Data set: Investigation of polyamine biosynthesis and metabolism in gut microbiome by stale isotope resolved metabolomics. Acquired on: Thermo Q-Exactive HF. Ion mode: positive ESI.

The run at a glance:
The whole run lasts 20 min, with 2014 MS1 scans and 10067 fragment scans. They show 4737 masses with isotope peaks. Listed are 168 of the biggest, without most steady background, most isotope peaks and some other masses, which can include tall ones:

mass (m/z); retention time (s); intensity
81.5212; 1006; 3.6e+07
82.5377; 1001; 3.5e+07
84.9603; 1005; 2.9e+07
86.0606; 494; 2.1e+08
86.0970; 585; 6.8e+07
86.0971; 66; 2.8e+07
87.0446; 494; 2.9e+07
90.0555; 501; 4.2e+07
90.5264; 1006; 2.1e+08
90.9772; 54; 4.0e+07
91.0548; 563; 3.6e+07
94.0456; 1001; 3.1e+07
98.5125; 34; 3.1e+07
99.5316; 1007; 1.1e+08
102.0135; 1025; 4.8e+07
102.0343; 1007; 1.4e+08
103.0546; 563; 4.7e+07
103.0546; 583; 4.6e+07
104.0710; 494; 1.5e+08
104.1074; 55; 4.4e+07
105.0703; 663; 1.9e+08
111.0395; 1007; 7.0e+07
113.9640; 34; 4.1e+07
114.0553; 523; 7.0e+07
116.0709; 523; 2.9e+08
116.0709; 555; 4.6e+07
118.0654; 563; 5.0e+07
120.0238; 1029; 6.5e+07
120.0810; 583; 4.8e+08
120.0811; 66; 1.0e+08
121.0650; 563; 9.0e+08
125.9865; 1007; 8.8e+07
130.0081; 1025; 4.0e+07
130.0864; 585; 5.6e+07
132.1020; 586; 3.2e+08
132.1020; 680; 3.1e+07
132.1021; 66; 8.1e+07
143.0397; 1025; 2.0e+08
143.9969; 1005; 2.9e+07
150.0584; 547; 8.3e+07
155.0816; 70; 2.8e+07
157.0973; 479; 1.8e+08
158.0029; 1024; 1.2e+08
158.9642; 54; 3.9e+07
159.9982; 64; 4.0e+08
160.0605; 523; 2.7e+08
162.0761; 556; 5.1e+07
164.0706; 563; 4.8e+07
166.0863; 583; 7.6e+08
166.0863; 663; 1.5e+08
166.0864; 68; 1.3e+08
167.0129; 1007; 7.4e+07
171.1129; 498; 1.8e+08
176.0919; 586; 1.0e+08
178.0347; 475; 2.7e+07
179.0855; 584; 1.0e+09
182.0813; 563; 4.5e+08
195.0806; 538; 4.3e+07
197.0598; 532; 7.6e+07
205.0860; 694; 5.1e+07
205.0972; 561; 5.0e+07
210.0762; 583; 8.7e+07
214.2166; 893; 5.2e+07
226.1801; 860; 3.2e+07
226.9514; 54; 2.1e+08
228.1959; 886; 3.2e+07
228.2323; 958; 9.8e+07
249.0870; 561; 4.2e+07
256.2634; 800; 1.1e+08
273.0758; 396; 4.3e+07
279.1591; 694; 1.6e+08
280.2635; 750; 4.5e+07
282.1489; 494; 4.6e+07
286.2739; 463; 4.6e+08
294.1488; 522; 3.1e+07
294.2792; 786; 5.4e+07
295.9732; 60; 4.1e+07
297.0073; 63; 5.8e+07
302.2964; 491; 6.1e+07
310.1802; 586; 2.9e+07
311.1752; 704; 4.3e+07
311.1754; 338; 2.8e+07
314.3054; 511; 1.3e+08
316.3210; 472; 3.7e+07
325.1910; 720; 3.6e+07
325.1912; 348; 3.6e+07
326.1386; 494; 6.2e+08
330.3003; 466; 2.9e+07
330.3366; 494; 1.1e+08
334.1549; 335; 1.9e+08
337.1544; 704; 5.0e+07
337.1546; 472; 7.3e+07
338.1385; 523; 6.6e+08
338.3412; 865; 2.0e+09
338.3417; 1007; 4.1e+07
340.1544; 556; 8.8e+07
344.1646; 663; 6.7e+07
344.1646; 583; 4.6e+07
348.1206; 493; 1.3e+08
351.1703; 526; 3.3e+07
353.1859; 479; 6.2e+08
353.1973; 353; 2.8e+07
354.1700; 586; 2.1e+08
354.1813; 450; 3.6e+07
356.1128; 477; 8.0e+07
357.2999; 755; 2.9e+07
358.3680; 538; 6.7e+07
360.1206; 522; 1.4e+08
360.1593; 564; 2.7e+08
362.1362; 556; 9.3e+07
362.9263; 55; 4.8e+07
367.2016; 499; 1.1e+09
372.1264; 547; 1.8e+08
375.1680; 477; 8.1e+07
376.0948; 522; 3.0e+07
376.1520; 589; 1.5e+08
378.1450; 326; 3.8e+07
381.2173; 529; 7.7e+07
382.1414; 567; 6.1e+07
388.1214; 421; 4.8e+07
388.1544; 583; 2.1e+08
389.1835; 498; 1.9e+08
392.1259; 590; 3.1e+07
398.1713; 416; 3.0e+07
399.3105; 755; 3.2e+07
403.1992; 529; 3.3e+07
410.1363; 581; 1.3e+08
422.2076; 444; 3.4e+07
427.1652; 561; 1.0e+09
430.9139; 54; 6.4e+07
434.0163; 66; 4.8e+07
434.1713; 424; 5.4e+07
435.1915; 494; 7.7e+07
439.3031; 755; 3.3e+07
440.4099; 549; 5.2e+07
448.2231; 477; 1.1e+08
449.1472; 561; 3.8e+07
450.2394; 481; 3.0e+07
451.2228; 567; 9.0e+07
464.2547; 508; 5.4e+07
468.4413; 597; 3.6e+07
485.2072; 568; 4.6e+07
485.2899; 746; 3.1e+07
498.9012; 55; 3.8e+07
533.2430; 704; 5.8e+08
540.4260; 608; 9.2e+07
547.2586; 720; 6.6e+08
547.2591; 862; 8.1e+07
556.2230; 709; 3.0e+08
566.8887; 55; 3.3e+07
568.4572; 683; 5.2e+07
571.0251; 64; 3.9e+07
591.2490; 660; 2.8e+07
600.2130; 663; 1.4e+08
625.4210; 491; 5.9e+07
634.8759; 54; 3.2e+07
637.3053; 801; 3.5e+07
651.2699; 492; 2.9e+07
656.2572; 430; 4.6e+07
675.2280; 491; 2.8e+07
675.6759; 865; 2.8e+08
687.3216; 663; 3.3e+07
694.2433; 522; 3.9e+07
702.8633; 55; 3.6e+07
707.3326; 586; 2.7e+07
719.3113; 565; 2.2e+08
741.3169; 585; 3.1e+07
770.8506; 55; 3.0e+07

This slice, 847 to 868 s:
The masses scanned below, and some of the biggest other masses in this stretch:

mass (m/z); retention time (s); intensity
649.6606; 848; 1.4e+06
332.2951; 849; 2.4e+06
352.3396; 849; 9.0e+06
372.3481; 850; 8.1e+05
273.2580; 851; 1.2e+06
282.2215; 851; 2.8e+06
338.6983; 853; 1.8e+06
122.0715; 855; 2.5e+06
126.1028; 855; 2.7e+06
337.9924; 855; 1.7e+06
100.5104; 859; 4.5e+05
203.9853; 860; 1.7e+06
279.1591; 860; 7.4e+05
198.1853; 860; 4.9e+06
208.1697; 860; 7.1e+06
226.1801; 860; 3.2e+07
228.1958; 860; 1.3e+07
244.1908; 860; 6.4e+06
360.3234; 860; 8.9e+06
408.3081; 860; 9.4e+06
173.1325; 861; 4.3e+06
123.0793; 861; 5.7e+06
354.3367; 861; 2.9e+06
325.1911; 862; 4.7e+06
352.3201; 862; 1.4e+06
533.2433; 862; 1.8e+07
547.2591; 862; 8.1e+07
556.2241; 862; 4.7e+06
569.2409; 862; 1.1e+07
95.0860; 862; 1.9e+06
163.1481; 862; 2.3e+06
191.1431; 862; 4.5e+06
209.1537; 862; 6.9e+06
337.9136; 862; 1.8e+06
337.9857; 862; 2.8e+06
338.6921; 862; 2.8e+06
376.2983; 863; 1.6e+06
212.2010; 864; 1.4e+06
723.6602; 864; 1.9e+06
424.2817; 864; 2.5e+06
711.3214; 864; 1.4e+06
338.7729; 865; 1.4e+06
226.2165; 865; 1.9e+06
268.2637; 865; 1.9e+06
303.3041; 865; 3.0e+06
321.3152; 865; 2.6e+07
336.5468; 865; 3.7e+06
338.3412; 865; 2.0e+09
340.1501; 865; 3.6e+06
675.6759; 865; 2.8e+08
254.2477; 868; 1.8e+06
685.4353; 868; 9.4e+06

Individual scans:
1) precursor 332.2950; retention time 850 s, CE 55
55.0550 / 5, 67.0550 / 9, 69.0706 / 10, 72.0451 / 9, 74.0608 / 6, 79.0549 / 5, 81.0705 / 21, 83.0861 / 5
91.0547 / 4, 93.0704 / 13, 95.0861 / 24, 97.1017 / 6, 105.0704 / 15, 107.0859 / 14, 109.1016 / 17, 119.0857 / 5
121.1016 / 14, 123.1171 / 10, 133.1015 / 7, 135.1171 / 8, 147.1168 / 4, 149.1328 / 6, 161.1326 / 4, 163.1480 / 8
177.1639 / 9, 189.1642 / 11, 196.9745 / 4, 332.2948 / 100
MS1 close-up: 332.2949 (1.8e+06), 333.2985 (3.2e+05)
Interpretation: Ion formula C22H38NO+; adduct and structure open.
Assigned peaks: 55.0550 = C4H7+; 67.0550 = C5H7+; 69.0706 = C5H9+; 72.0451 = C3H6NO+; 74.0608 = C3H8NO+; 79.0549 = C6H7+; 81.0705 = C6H9+; 83.0861 = C6H11+; 91.0547 = C7H7+; 93.0704 = C7H9+; 95.0861 = C7H11+; 97.1017 = C7H13+; 105.0704 = C8H9+; 107.0859 = C8H11+; 109.1016 = C8H13+; 119.0857 = C9H11+; 121.1016 = C9H13+; 123.1171 = C9H15+; 133.1015 = C10H13+; 135.1171 = C10H15+; 147.1168 = C11H15+; 149.1328 = C11H17+; 161.1326 = C12H17+; 163.1480 = C12H19+; 177.1639 = C13H21+; 189.1642 = C14H21+; 332.2948 = precursor

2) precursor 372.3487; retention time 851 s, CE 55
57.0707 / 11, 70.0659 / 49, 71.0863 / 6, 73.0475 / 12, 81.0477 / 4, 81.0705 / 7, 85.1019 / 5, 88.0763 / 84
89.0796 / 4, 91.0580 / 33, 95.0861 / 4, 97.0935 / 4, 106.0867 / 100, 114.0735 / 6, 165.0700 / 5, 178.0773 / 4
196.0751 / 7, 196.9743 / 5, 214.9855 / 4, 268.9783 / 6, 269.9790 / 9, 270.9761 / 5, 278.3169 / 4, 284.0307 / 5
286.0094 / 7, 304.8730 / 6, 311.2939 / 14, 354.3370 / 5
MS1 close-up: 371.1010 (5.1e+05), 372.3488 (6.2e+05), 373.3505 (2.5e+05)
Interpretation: C22H46NO3+; most likely C22H45NO3 as [M+H]+. No structure assigned. Likely class: Fatty Acyls.
Possible structures for C22H45NO3 [M+H]+ (probability): N,N-bis(2-hydroxyethyl)octadecanamide, CCCCCCCCCCCCCCCCCC(=O)N(CCO)CCO, p=0.49; something else, p=0.51
Assigned peaks: 57.0707 = C4H9+; 70.0659 = C4H8N+; 71.0863 = C5H11+; 81.0705 = C6H9+; 85.1019 = C6H13+; 88.0763 = C4H10NO+; 95.0861 = C7H11+; 106.0867 = C4H12NO2+

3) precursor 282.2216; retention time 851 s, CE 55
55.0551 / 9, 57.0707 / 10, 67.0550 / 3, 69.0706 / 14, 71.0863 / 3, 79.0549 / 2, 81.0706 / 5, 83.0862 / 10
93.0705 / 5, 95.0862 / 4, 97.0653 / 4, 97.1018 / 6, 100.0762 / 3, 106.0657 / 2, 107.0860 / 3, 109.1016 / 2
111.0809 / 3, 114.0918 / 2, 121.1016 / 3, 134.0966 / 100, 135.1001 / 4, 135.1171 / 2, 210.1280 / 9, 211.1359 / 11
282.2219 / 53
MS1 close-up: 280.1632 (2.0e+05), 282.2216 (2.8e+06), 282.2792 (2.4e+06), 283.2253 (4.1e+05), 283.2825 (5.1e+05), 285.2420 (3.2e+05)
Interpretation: Ion formula C20H28N+; adduct and structure open.
Possible structures for C20H27N [M+H]+ (probability): DBDPA, CC(C)(C)c1ccc(Nc2ccc(C(C)(C)C)cc2)cc1, p=0.10; N-phenyl-4-(2,4,4-trimethylpentan-2-yl)aniline, CC(C)(C)CC(C)(C)c1ccc(Nc2ccccc2)cc1, p=0.05; something else, p=0.85
Assigned peaks: 55.0551 = C4H7+; 57.0707 = C4H9+; 69.0706 = C5H9+; 81.0706 = C6H9+; 83.0862 = C6H11+; 93.0705 = C7H9+; 95.0862 = C7H11+; 97.1018 = C7H13+; 134.0966 = C9H12N+; 210.1280 = C15H16N+ loss of C5H12; 211.1359 = C15H17N+•; 282.2219 = precursor

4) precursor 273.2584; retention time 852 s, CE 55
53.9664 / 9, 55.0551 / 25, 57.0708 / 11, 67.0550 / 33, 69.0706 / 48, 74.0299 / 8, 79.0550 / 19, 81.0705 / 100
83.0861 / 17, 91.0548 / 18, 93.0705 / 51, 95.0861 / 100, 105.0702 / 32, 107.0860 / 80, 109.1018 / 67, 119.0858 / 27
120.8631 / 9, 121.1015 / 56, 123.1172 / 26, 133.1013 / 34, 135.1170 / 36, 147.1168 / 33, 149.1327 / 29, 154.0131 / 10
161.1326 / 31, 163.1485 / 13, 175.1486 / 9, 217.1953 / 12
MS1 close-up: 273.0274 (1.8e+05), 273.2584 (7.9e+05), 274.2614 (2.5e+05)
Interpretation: Ion formula C20H33+; adduct and structure open.
Assigned peaks: 55.0551 = C4H7+; 57.0708 = C4H9+; 67.0550 = C5H7+; 69.0706 = C5H9+; 79.0550 = C6H7+; 81.0705 = C6H9+; 83.0861 = C6H11+; 91.0548 = C7H7+; 93.0705 = C7H9+; 95.0861 = C7H11+; 105.0702 = C8H9+; 107.0860 = C8H11+; 109.1018 = C8H13+; 119.0858 = C9H11+; 121.1015 = C9H13+; 123.1172 = C9H15+; 133.1013 = C10H13+; 135.1170 = C10H15+; 147.1168 = C11H15+; 149.1327 = C11H17+; 161.1326 = C12H17+; 163.1485 = C12H19+; 175.1486 = C13H19+ loss of C7H14; 217.1953 = C16H25+ loss of C4H8

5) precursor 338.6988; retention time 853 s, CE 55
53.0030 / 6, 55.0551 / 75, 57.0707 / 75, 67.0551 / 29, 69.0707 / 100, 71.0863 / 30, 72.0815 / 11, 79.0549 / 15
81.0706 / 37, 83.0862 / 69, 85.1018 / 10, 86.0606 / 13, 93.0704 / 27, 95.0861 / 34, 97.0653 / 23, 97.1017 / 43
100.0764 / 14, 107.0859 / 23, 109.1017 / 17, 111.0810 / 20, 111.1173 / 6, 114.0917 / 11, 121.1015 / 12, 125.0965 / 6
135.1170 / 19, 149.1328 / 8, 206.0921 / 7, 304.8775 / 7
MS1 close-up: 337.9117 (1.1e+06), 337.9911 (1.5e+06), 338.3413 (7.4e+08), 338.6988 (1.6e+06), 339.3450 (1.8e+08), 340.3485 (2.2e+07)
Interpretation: Fragments with one fitting formula: 135.1170 C10H15+, 125.0965 C8H13O+, 121.1015 C9H13+, 114.0917 C6H12NO+, 111.1173 C8H15+, 111.0810 C7H11O+, 109.1017 C8H13+, 107.0859 C8H11+, 100.0764 C5H10NO+, 97.1017 C7H13+, 97.0653 C6H9O+, 95.0861 C7H11+, 93.0704 C7H9+, 86.0606 C4H8NO+, 85.1018 C6H13+, 83.0862 C6H11+, 81.0706 C6H9+, 79.0549 C6H7+, 72.0815 C4H10N+, 71.0863 C5H11+, 69.0707 C5H9+, 67.0551 C5H7+. The spectrum may be mixed.

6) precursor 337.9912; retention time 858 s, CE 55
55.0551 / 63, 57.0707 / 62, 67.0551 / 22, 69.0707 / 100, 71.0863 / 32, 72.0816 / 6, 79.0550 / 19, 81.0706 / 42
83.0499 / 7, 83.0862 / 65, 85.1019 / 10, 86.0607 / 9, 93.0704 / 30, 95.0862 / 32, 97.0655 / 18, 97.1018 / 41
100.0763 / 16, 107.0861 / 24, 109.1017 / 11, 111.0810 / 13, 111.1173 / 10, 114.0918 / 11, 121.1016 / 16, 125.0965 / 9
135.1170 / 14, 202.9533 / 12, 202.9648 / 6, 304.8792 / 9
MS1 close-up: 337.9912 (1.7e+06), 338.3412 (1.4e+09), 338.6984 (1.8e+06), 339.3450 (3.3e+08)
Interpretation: Fragments with one fitting formula: 135.1170 C10H15+, 125.0965 C8H13O+, 121.1016 C9H13+, 114.0918 C6H12NO+, 111.1173 C8H15+, 111.0810 C7H11O+, 109.1017 C8H13+, 107.0861 C8H11+, 100.0763 C5H10NO+, 97.1018 C7H13+, 97.0655 C6H9O+, 95.0862 C7H11+, 93.0704 C7H9+, 86.0607 C4H8NO+, 85.1019 C6H13+, 83.0862 C6H11+, 83.0499 C5H7O+, 81.0706 C6H9+, 79.0550 C6H7+, 72.0816 C4H10N+, 71.0863 C5H11+, 69.0707 C5H9+, 67.0551 C5H7+. The spectrum may be mixed.

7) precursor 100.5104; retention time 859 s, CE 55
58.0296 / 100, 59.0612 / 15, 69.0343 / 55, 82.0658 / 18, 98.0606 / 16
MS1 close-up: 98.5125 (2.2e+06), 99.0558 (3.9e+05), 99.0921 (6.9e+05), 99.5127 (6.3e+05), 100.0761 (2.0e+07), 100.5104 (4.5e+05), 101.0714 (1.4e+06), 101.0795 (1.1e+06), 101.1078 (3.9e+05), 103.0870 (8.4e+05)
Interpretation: Unassigned. The spectrum may be mixed.

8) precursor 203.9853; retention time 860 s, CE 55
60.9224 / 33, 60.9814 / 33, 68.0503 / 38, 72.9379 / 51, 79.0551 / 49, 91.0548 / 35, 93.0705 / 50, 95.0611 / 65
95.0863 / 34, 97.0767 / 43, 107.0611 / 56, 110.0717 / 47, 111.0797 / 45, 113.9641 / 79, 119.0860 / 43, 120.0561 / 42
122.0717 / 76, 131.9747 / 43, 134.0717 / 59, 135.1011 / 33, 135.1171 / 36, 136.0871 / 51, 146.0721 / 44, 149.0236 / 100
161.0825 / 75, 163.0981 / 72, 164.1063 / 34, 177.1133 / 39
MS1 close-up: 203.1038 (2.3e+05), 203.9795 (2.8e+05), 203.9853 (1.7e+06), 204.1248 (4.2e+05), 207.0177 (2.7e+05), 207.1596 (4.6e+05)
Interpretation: Unassigned.

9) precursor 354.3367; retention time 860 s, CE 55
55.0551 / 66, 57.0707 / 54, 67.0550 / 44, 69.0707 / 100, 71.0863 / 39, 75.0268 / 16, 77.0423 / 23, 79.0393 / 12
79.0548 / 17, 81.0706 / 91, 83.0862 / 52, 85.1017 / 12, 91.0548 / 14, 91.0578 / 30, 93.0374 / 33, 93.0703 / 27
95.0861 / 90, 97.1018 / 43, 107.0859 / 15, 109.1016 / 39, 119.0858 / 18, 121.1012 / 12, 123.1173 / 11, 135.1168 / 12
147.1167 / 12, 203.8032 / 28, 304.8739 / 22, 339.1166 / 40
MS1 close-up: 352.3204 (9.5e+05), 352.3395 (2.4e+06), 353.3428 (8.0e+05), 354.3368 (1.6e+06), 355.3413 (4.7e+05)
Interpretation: C22H44NO2+; most likely C22H40O2 as [M+NH4]+. No structure assigned.
Assigned peaks: 55.0551 = C4H7+; 57.0707 = C4H9+; 67.0550 = C5H7+; 69.0707 = C5H9+; 71.0863 = C5H11+; 79.0548 = C6H7+; 81.0706 = C6H9+; 83.0862 = C6H11+; 85.1017 = C6H13+; 91.0548 = C7H7+; 93.0703 = C7H9+; 95.0861 = C7H11+; 97.1018 = C7H13+; 107.0859 = C8H11+; 109.1016 = C8H13+; 119.0858 = C9H11+; 121.1012 = C9H13+; 123.1173 = C9H15+; 135.1168 = C10H15+; 147.1167 = C11H15+

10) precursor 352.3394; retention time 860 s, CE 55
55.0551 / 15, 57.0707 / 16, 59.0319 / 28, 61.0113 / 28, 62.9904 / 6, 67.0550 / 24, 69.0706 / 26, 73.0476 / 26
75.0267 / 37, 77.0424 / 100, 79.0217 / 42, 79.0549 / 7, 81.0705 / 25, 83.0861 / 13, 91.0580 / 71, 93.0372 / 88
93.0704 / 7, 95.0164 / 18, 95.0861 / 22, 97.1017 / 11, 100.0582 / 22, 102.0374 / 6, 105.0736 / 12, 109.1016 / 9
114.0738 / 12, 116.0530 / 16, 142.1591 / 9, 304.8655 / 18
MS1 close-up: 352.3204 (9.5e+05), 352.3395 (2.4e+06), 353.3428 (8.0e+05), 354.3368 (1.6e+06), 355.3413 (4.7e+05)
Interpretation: Fragments with one fitting formula: 109.1016 C8H13+, 97.1017 C7H13+, 95.0861 C7H11+, 93.0704 C7H9+, 83.0861 C6H11+, 81.0705 C6H9+, 79.0549 C6H7+, 69.0706 C5H9+, 67.0550 C5H7+.

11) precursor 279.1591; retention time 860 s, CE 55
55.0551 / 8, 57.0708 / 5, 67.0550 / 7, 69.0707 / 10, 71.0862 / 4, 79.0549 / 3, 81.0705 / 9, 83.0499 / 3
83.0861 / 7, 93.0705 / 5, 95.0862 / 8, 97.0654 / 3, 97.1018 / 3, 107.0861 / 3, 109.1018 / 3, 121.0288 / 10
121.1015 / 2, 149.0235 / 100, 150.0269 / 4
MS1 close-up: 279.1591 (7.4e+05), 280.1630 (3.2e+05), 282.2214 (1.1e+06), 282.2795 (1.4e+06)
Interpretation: Fragments with one fitting formula: 95.0862 C7H11+, 83.0861 C6H11+, 81.0705 C6H9+, 69.0707 C5H9+, 67.0550 C5H7+.

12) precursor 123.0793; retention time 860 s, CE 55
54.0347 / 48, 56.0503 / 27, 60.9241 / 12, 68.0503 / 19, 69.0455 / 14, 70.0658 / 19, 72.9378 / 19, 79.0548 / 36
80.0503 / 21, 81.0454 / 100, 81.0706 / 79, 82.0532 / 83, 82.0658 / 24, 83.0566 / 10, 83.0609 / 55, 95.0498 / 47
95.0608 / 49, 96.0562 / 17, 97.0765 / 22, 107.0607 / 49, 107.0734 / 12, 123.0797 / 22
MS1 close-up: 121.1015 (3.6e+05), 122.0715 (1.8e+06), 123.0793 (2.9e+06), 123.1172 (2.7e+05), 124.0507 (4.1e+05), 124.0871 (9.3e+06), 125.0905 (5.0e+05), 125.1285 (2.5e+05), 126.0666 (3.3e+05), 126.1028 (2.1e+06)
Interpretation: Fragments with one fitting formula: 107.0607 C6H7N2+, 96.0562 C4H6N3+, 95.0608 C5H7N2+, 95.0498 C6H7O+, 83.0609 C4H7N2+, 82.0658 C5H8N+, 81.0706 C6H9+, 81.0454 C4H5N2+, 80.0503 C5H6N+, 79.0548 C6H7+, 70.0658 C4H8N+, 69.0455 C3H5N2+, 68.0503 C4H6N+, 56.0503 C3H6N+.

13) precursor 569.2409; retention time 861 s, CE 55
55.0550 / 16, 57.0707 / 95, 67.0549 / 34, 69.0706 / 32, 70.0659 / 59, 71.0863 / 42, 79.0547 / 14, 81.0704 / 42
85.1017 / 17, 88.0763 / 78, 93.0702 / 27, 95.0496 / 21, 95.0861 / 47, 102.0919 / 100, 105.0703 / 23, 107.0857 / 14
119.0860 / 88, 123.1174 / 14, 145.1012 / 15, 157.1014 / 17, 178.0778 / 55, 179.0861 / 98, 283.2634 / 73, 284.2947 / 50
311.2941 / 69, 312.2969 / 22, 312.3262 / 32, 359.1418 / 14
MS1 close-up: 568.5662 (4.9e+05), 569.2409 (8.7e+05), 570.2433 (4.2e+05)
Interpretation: C35H34N2NaO4+; most likely C35H34N2O4 as [M+Na]+. No structure assigned. This ion alone may not settle the call.
Assigned peaks: 55.0550 = C4H7+; 57.0707 = C4H9+; 67.0549 = C5H7+; 69.0706 = C5H9+; 70.0659 = C4H8N+; 71.0863 = C5H11+; 79.0547 = C6H7+; 81.0704 = C6H9+; 85.1017 = C6H13+; 88.0763 = C4H10NO+; 93.0702 = C7H9+; 95.0496 = C6H7O+; 95.0861 = C7H11+; 102.0919 = C5H12NO+; 105.0703 = C8H9+; 107.0857 = C8H11+; 119.0860 = C9H11+; 123.1174 = C9H15+; 145.1012 = C11H13+; 157.1014 = C12H13+; 178.0778 = C14H10+•; 179.0861 = C14H11+

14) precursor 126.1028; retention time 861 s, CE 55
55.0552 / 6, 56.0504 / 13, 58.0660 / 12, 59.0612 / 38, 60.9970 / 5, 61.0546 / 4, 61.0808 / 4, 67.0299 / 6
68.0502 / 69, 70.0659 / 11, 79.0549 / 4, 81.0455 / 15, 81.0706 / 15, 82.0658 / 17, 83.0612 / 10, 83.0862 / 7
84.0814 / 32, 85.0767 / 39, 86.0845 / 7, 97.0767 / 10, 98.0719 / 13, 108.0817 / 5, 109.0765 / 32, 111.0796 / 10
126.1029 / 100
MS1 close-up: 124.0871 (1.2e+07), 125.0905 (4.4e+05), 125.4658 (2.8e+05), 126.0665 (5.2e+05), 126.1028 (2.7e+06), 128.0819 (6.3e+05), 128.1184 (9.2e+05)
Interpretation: Ion formula C6H12N3+; adduct and structure open.
Assigned peaks: 55.0552 = C4H7+ loss of C2H5N3; 56.0504 = C3H6N+ loss of C3H6N2; 58.0660 = C3H8N+ loss of C3H4N2; 59.0612 = C2H7N2+ loss of C4H5N; 67.0299 = C3H3N2+ loss of C3H9N; 68.0502 = C4H6N+ loss of C2H6N2; 70.0659 = C4H8N+ loss of C2H4N2; 81.0455 = C4H5N2+ loss of C2H7N; 82.0658 = C5H8N+ loss of CH4N2; 83.0612 = C4H7N2+ loss of C2H5N; 84.0814 = C5H10N+ loss of CH2N2; 85.0767 = C4H9N2+ loss of C2H3N; 97.0767 = C5H9N2+ loss of CH3N; 98.0719 = C4H8N3+ loss of C2H4; 109.0765 = C6H9N2+ loss of NH3; 126.1029 = precursor

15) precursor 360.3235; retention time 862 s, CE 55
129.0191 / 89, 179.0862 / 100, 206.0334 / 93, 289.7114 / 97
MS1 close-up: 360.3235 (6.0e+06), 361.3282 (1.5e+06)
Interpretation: Ion formula C22H43NNaO+; adduct and structure open. This ion alone may not settle the call. Much of the strong signal is not assigned to this ion.

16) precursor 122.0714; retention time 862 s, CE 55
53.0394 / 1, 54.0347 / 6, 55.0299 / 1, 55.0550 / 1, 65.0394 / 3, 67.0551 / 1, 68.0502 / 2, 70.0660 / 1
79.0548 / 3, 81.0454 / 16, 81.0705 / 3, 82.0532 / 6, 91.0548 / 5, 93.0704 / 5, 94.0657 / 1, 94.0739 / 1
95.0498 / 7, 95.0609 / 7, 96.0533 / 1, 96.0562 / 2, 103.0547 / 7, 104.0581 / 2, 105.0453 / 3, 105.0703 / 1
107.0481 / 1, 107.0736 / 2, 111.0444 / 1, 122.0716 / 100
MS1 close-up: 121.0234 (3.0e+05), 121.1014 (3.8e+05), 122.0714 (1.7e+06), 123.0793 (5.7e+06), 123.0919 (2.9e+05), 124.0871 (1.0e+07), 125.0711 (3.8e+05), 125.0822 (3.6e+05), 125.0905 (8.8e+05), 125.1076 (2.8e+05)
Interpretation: Ion formula C6H8N3+; adduct and structure open.
Assigned peaks: 53.0394 = C4H5+ loss of C2H3N3; 54.0347 = C3H4N+ loss of C3H4N2; 55.0299 = C2H3N2+ loss of C4H5N; 55.0550 = C4H7+ loss of C2HN3; 65.0394 = C5H5+ loss of CH3N3; 67.0551 = C5H7+ loss of CHN3; 68.0502 = C4H6N+ loss of C2H2N2; 81.0454 = C4H5N2+ loss of C2H3N; 95.0609 = C5H7N2+ loss of HCN; 96.0562 = C4H6N3+ loss of C2H2; 105.0453 = C6H5N2+ loss of NH3; 122.0716 = precursor

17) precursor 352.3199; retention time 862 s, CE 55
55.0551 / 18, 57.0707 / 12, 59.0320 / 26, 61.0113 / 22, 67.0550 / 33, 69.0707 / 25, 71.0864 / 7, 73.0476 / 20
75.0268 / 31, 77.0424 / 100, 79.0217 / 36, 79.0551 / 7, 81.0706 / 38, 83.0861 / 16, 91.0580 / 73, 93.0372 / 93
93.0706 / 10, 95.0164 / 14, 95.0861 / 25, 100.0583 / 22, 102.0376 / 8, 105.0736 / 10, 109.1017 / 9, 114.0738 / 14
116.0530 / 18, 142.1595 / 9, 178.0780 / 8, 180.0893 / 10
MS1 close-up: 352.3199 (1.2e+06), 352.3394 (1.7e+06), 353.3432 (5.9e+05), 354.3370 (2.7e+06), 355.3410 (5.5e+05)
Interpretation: Fragments with one fitting formula: 142.1595 C9H20N+, 109.1017 C8H13+, 95.0861 C7H11+, 93.0706 C7H9+, 83.0861 C6H11+, 81.0706 C6H9+, 79.0551 C6H7+, 71.0864 C5H11+, 69.0707 C5H9+, 67.0550 C5H7+. The spectrum may be mixed.

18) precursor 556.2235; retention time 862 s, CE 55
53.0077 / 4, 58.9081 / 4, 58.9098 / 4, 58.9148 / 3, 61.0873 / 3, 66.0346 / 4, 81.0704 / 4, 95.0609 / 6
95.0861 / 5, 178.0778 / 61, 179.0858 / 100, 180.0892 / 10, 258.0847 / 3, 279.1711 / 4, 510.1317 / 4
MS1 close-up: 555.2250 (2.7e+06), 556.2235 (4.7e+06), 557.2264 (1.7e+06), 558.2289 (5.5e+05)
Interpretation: Fragments with one fitting formula: 95.0861 C7H11+, 95.0609 C5H7N2+.

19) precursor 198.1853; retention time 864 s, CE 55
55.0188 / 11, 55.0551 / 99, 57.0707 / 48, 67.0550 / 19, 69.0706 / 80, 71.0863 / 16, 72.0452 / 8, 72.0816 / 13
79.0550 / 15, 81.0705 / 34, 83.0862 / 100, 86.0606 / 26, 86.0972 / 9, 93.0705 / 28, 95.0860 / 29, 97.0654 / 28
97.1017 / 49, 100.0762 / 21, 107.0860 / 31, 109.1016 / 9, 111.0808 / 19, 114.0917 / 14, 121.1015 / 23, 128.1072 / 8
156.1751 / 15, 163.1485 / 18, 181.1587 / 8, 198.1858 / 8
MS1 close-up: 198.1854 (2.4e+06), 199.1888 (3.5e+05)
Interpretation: Neutral formula C12H23NO ([M+H]+); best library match Azacyclotridecan-2-one, SMILES O=C1CCCCCCCCCCCN1. Ambiguous: N-Octyl-2-pyrrolidone (CCCCCCCCN1CCCC1=O) fits too.
Assigned peaks: 55.0188 = C3H3O+; 55.0551 = C4H7+; 57.0707 = C4H9+; 67.0550 = C5H7+; 69.0706 = C5H9+; 71.0863 = C5H11+; 72.0452 = C3H6NO+; 72.0816 = C4H10N+; 79.0550 = C6H7+; 81.0705 = C6H9+; 83.0862 = C6H11+; 86.0606 = C4H8NO+; 86.0972 = C5H12N+; 93.0705 = C7H9+; 95.0860 = C7H11+; 97.0654 = C6H9O+; 97.1017 = C7H13+; 100.0762 = C5H10NO+ loss of C7H14; 107.0860 = C8H11+; 109.1016 = C8H13+ loss of C4H11NO; 111.0808 = C7H11O+ loss of C5H13N; 114.0917 = C6H12NO+ loss of C6H12; 121.1015 = C9H13+; 128.1072 = C7H14NO+ loss of C5H10; 156.1751 = C10H22N+ loss of C2H2O; 198.1858 = precursor

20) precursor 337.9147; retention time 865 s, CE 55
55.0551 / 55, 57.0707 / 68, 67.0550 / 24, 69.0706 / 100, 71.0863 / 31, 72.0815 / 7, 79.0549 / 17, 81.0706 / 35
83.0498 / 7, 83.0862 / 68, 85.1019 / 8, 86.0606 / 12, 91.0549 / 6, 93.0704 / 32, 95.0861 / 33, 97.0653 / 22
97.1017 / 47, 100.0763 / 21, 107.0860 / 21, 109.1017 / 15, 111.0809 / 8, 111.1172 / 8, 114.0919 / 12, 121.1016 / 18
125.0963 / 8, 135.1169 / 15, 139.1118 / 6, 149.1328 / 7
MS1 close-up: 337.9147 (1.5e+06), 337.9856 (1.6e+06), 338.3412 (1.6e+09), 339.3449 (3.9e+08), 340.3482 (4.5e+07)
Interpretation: Fragments with one fitting formula: 125.0963 C8H13O+, 121.1016 C9H13+, 114.0919 C6H12NO+, 111.1172 C8H15+, 111.0809 C7H11O+, 109.1017 C8H13+, 107.0860 C8H11+, 100.0763 C5H10NO+, 97.1017 C7H13+, 97.0653 C6H9O+, 95.0861 C7H11+, 93.0704 C7H9+, 91.0549 C7H7+, 86.0606 C4H8NO+, 85.1019 C6H13+, 83.0862 C6H11+, 83.0498 C5H7O+, 81.0706 C6H9+, 79.0549 C6H7+, 72.0815 C4H10N+, 71.0863 C5H11+, 69.0706 C5H9+, 67.0550 C5H7+, 57.0707 C4H9+. The spectrum may be mixed.

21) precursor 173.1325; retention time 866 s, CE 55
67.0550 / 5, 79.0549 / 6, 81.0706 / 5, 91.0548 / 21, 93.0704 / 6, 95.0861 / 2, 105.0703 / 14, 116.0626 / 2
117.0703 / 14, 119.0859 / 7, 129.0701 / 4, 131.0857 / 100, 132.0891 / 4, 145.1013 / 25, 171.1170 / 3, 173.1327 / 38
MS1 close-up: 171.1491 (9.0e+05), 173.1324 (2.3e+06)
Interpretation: Ion formula C13H17+; adduct and structure open.
Assigned peaks: 67.0550 = C5H7+; 79.0549 = C6H7+ loss of C7H10; 81.0706 = C6H9+ loss of C7H8; 91.0548 = C7H7+ loss of C6H10; 93.0704 = C7H9+ loss of C6H8; 105.0703 = C8H9+ loss of C5H8; 117.0703 = C9H9+ loss of C4H8; 119.0859 = C9H11+ loss of C4H6; 131.0857 = C10H11+ loss of C3H6; 145.1013 = C11H13+ loss of C2H4; 173.1327 = precursor

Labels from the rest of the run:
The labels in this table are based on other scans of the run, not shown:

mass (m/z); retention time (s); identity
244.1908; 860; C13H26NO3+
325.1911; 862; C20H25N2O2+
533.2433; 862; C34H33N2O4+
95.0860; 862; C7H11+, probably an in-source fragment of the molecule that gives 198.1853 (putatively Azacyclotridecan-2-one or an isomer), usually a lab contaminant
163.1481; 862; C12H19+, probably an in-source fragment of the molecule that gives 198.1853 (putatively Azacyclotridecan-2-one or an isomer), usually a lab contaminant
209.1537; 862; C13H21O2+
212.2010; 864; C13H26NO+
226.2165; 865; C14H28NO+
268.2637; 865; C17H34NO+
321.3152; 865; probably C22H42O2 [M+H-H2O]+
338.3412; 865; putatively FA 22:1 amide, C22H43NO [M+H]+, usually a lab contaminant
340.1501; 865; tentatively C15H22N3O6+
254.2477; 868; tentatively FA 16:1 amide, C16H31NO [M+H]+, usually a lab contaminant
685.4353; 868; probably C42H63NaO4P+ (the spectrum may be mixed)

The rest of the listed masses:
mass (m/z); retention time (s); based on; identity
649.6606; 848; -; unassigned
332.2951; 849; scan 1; C22H38NO+
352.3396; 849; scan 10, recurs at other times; unassigned (perhaps background, or a peak's tail)
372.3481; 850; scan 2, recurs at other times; probably C22H45NO3 [M+H]+ (perhaps background, or a peak's tail)
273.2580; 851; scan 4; C20H33+
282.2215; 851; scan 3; C20H28N+
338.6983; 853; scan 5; unassigned
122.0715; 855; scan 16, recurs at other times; C6H8N3+ (perhaps background, or a peak's tail)
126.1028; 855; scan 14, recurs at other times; C6H12N3+ (perhaps background, or a peak's tail)
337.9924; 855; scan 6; unassigned
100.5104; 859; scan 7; unassigned
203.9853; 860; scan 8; unassigned
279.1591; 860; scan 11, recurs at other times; unassigned (perhaps background, or a peak's tail)
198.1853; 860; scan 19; putatively Azacyclotridecan-2-one or an isomer, C12H23NO [M+H]+, usually a lab contaminant
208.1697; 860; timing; probably [M+H-2H2O]+ of the molecule that gives 244.1908 (C13H25NO3)
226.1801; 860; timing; probably [M+NH4]+ of the molecule that gives 209.1537 (C13H20O2)
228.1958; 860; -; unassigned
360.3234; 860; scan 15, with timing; probably [M+Na]+ of the molecule that gives 338.3412 (putatively FA 22:1 amide), usually a lab contaminant
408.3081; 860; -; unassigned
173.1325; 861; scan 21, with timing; probably [M+H-2H2O]+ of the molecule that gives 209.1537 (C13H20O2)
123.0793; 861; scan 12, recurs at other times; unassigned (perhaps background, or a peak's tail)
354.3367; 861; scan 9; probably C22H40O2 [M+NH4]+
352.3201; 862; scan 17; unassigned
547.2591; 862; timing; probably [M+H]+ of the molecule that gives 569.2409 (C35H34N2O4)
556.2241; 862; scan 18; unassigned
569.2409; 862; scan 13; probably C35H34N2O4 [M+Na]+
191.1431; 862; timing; probably [M+H-H2O]+ of the molecule that gives 209.1537 (C13H20O2)
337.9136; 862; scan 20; unassigned
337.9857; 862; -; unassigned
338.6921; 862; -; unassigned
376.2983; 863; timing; probably [M+K]+ of the molecule that gives 338.3412 (putatively FA 22:1 amide), usually a lab contaminant
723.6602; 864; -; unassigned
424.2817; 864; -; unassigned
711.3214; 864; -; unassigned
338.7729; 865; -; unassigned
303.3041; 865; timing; probably [M+H-2H2O]+ of the molecule that gives 321.3152 (C22H42O2)
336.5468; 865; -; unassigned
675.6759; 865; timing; probably [2M+H]+ of the molecule that gives 338.3412 (putatively FA 22:1 amide), usually a lab contaminant

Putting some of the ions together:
- At 860 s, 3 masses probably come from one molecule, putatively Azacyclotridecan-2-one or an isomer (C12H23NO), usually a lab contaminant: 198.1853 [M+H]+, 95.0860 fragment and 163.1481 fragment.
- At 860 s, 2 masses probably come from one molecule, C13H25NO3: 244.1908 [M+H]+ and 208.1697 [M+H-2H2O]+.
- At 862 s, 2 masses probably come from one molecule, C35H34N2O4: 569.2409 [M+Na]+ and 547.2591 [M+H]+.
- At 862 s, 4 masses probably come from one molecule, C13H20O2: 209.1537 [M+H]+, 226.1801 [M+NH4]+, 191.1431 [M+H-H2O]+ and 173.1325 [M+H-2H2O]+.
- At 865 s, 4 masses probably come from one molecule, putatively FA 22:1 amide (C22H43NO), usually a lab contaminant: 338.3412 [M+H]+, 360.3234 [M+Na]+, 376.2983 [M+K]+ and 675.6759 [2M+H]+.
- At 865 s, 2 masses probably come from one molecule, C22H42O2: 321.3152 [M+H-H2O]+ and 303.3041 [M+H-2H2O]+.